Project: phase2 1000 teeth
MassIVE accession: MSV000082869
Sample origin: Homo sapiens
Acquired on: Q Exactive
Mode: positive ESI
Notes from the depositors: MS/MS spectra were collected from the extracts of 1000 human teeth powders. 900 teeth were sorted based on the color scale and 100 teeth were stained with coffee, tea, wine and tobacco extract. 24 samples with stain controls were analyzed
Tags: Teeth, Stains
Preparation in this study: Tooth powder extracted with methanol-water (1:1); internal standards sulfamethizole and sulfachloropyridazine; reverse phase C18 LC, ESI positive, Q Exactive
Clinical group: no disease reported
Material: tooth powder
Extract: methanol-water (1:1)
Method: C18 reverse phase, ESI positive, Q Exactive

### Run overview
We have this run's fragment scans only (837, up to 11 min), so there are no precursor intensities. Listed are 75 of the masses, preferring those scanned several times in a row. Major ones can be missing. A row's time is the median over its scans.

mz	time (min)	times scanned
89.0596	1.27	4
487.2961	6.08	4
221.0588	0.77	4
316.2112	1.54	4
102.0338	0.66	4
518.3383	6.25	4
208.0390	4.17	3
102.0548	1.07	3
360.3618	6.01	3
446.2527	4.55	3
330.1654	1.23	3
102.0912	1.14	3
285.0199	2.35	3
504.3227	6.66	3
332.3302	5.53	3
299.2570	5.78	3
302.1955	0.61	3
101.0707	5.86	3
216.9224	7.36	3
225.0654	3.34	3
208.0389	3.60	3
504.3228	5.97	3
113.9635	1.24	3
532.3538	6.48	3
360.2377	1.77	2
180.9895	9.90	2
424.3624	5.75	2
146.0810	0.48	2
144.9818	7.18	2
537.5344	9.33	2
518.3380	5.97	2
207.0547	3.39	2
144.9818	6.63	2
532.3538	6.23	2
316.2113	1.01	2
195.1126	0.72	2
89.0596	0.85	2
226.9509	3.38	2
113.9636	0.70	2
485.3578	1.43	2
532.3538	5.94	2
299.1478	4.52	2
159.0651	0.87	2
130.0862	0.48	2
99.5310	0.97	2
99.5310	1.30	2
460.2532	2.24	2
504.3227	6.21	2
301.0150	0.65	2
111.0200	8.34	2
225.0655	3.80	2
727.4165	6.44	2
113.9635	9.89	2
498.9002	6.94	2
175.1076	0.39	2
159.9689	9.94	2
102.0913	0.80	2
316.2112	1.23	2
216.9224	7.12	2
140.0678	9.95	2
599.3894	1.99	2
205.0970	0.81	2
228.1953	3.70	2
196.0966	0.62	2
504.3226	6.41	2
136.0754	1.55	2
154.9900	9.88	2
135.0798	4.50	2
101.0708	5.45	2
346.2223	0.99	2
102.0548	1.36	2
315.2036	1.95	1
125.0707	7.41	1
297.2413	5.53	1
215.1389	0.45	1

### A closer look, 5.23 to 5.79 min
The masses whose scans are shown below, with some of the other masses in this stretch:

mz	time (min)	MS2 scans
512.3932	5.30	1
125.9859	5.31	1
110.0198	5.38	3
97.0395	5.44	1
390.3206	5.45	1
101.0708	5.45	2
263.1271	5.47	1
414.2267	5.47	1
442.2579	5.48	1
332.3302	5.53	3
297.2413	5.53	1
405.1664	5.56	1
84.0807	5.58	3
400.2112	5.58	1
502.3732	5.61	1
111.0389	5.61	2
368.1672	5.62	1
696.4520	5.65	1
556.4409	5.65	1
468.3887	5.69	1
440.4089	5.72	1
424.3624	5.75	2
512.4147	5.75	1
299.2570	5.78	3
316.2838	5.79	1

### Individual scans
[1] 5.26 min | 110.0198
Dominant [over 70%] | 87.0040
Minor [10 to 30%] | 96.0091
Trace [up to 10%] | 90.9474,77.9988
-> Reads as inorganic or metal-containing ion.

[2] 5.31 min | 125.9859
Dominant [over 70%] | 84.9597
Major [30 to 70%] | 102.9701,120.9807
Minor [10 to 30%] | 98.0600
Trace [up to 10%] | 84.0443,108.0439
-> Likely calcium adduct ion: CaC3H4NO2+.

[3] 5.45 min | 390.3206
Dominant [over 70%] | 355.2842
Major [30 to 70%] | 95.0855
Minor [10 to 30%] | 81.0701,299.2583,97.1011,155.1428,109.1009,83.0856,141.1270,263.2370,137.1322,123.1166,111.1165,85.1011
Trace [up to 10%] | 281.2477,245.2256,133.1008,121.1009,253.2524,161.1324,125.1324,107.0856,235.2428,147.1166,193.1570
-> Probably MG 18:1;O, C21H40O5, as [M+NH4]+.
Peaks: 81.0701 = C6H9+; 83.0856 = C6H11+; 85.1011 = C6H13+; 95.0855 = C7H11+; 97.1011 = C7H13+; 109.1009 = C8H13+; 111.1165 = C8H15+; 121.1009 = C9H13+; 123.1166 = C9H15+; 133.1008 = C10H13+; 137.1322 = C10H17+; 141.1270 = C9H17O+; 155.1428 = C10H19O+; 161.1324 = C12H17+; 245.2256 = C18H29+; 253.2524 = C17H33O+; 263.2370 = C18H31O+; 281.2477 = C18H33O2+; 299.2583 = C18H35O3+ (loss of C3H9NO2); 355.2842 = C21H39O4+ (loss of H2O + NH3)

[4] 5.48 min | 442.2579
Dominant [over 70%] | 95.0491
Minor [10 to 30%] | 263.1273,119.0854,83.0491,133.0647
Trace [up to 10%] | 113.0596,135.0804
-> Ion formula probably C26H36NO5+. A better scan would help confirm this.
Peaks: 83.0491 = C5H7O+; 95.0491 = C6H7O+; 113.0596 = C6H9O2+; 119.0854 = C9H11+; 133.0647 = C9H9O+; 135.0804 = C9H11O+; 263.1273 = C15H19O4+

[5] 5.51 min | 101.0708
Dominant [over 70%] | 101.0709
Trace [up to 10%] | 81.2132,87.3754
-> Ion formula probably C4H9N2O+. A better scan would help confirm this.

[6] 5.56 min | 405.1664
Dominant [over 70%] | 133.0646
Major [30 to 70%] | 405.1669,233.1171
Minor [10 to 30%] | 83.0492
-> Ion formula probably C23H26NaO5+. A better scan would help confirm this.
Possible structures for C23H26O5 [M+Na]+ (probability): COc1ccc(C2CC(=O)c3c(OC)cc(OC)c(CC=C(C)C)c3O2)cc1 13%; something else 87%
Peaks: 83.0492 = C5H7O+; 133.0646 = C9H9O+; 233.1171 = C14H17O3+; 405.1669 = C23H26NaO5+ precursor

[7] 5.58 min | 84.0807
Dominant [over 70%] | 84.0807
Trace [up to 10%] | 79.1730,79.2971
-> Ion formula C5H10N+; adduct and structure open. A better scan would help confirm this.

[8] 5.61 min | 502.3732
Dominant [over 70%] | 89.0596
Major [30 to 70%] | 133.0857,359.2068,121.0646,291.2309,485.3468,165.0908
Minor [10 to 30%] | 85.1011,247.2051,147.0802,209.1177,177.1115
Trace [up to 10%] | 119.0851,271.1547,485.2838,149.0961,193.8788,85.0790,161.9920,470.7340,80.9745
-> Ion C27H52NO7+, likely [M+NH4]+ of C27H48O7; structure open. Likely class: Benzene and substituted derivatives.
Possible structures for C27H48O7 [M+NH4]+ (probability): CCCCCCC(C)(C)c1ccc(OCCOCCOCCOCCOCCOCCO)cc1 21%; CCCCCCCCCc1ccc(OCCOCCOCCOCCOCCOCCO)cc1 14%; something else 65%
Peaks: 85.1011 = C6H13+; 119.0851 = C9H11+; 121.0646 = C8H9O+; 147.0802 = C10H11O+; 149.0961 = C10H13O+; 165.0908 = C10H13O2+; 209.1177 = C12H17O3+; 247.2051 = C17H27O+; 271.1547 = C14H23O5+; 359.2068 = C18H31O7+; 485.3468 = C27H49O7+ (loss of NH3)

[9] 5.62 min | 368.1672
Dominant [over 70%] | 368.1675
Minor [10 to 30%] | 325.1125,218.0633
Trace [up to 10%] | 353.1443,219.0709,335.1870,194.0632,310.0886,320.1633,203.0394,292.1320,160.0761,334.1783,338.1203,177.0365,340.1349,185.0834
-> Ion C22H26NO2S+, likely [M+H]+ of C22H25NO2S; structure open.
Peaks: 160.0761 = C10H10NO+; 194.0632 = C10H12NOS+; 218.0633 = C12H12NOS+; 219.0709 = C12H13NOS+•; 292.1320 = C19H18NO2+ (loss of C3H8S); 310.0886 = C18H16NO2S+ (loss of C4H10); 320.1633 = C21H22NO2+ (loss of CH4S); 325.1125 = C19H19NO2S+•; 334.1783 = C22H24NO2+ (loss of H2S); 335.1870 = C22H25NO2+•; 338.1203 = C20H20NO2S+ (loss of C2H6); 353.1443 = C21H23NO2S+•; 368.1675 = C22H26NO2S+ precursor

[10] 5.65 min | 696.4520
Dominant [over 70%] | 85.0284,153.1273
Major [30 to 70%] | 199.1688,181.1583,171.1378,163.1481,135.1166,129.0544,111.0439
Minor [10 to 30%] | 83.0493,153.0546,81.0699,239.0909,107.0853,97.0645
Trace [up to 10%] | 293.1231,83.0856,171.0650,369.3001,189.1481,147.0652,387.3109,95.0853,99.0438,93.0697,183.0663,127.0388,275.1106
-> Tentatively CCCCCCCCCC(CC(=O)OC(CCCCCCC)CC(=O)O)OC1OC(C)C(O)C(O)C1OC1OC(C)C(O)C(O)C1O or a related isomer (C34H62O13, [M+NH4]+). Likely class: Fatty Acyls.
Possible structures for C34H62O13 [M+NH4]+ (probability): CCCCCCCCCC(CC(=O)OC(CCCCCCC)CC(=O)O)OC1OC(C)C(O)C(O)C1OC1OC(C)C(O)C(O)C1O 7%; CCCCCCCCCC(CC(=O)O)OC(=O)CC(CCCCCCC)OC1OC(C)C(O)C(O)C1OC1OC(C)C(O)C(O)C1O 5%; something else 88%
Peaks: 81.0699 = C6H9+; 83.0493 = C5H7O+; 83.0856 = C6H11+; 85.0284 = C4H5O2+; 95.0853 = C7H11+; 97.0645 = C6H9O+; 107.0853 = C8H11+; 111.0439 = C6H7O2+; 129.0544 = C6H9O3+; 135.1166 = C10H15+; 147.0652 = C6H11O4+; 153.0546 = C8H9O3+; 153.1273 = C10H17O+; 163.1481 = C12H19+; 171.0650 = C8H11O4+; 171.1378 = C10H19O2+; 181.1583 = C12H21O+; 189.1481 = C10H21O3+; 199.1688 = C12H23O2+; 239.0909 = C12H15O5+; 293.1231 = C12H21O8+; 369.3001 = C22H41O4+; 387.3109 = C22H43O5+

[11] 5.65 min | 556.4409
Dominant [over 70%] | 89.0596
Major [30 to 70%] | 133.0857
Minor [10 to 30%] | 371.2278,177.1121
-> [M+NH4]+ of C28H58O9; probably Octaethylene glycol monododecyl ether, CCCCCCCCCCCCOCCOCCOCCOCCOCCOCCOCCOCCO or a near isomer. Likely class: Organooxygen compounds.
Peaks: 89.0596 = C4H9O2+; 133.0857 = C6H13O3+; 177.1121 = C8H17O4+; 371.2278 = C16H35O9+

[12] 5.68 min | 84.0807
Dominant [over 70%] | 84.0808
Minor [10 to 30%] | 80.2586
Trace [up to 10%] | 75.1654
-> Ion formula C5H10N+; adduct and structure open. A better scan would help confirm this.

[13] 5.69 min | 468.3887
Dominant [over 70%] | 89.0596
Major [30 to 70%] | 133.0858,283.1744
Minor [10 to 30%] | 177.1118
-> Ion C24H54NO7+, likely [M+NH4]+ of C24H50O7; structure open. Likely class: Organooxygen compounds.
Possible structures for C24H50O7 [M+NH4]+ (probability): Hexaethylene glycol monododecyl ether, CCCCCCCCCCCCOCCOCCOCCOCCOCCOCCO 38%; CCCCCCCCCCC(C)OCCOCCOCCOCCOCCOCCO (in silico) 5%; something else 57%
Peaks: 283.1744 = C12H27O7+

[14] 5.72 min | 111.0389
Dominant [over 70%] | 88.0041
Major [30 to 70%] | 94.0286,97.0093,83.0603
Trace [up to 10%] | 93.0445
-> Not annotated.

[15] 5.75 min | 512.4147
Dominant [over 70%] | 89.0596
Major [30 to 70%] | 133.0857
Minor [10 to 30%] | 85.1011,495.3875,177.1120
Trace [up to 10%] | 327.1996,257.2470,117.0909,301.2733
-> [M+NH4]+ of C26H54O8; probably Dodecylheptaglycol, CCCCCCCCCCCCOCCOCCOCCOCCOCCOCCOCCO or a near isomer.
Peaks: 85.1011 = C6H13+; 89.0596 = C4H9O2+; 117.0909 = C6H13O2+; 133.0857 = C6H13O3+; 177.1120 = C8H17O4+; 257.2470 = C16H33O2+; 327.1996 = C14H31O8+; 495.3875 = C26H55O8+ (loss of NH3)

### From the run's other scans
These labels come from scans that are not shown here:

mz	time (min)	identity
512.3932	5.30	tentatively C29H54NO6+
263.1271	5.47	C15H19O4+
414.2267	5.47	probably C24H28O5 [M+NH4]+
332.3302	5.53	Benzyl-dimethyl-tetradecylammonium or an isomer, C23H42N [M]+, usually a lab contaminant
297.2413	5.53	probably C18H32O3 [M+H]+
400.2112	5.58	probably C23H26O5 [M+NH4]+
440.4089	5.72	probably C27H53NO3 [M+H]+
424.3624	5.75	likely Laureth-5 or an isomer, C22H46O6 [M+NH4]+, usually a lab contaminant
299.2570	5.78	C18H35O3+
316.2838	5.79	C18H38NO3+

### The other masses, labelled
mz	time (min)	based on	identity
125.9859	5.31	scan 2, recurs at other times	probably a calcium adduct ion (perhaps background, or a peak's tail)
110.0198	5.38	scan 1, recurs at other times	probably an inorganic or metal-containing ion (perhaps background, or a peak's tail)
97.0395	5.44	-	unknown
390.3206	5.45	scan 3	likely MG 18:1;O, C21H40O5 [M+NH4]+
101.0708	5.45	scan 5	tentatively C4H9N2O+
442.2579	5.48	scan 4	tentatively C26H36NO5+
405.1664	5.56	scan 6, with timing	probably [M+Na]+ of the molecule that gives 400.2112 (C23H26O5)
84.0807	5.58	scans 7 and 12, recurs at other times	probably C5H10N+ (perhaps background, or a peak's tail)
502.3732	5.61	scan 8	probably C27H48O7 [M+NH4]+
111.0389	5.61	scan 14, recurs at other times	unknown (perhaps background, or a peak's tail)
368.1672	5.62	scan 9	probably C22H25NO2S [M+H]+
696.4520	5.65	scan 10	tentatively CCCCCCCCCC(CC(=O)OC(CCCCCCC)CC(=O)O)OC1OC(C)C(O)C(O)C1OC1OC(C)C(O)C(O)C1O or an isomer, C34H62O13 [M+NH4]+
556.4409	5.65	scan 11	likely Octaethylene glycol monododecyl ether or an isomer, C28H58O9 [M+NH4]+, usually a lab contaminant
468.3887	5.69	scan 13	probably C24H50O7 [M+NH4]+
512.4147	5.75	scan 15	likely Dodecylheptaglycol or an isomer, C26H54O8 [M+NH4]+, usually a lab contaminant

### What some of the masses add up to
- At 5.58 min, 2 masses probably come from one molecule, C23H26O5: 400.2112 [M+NH4]+ and 405.1664 [M+Na]+.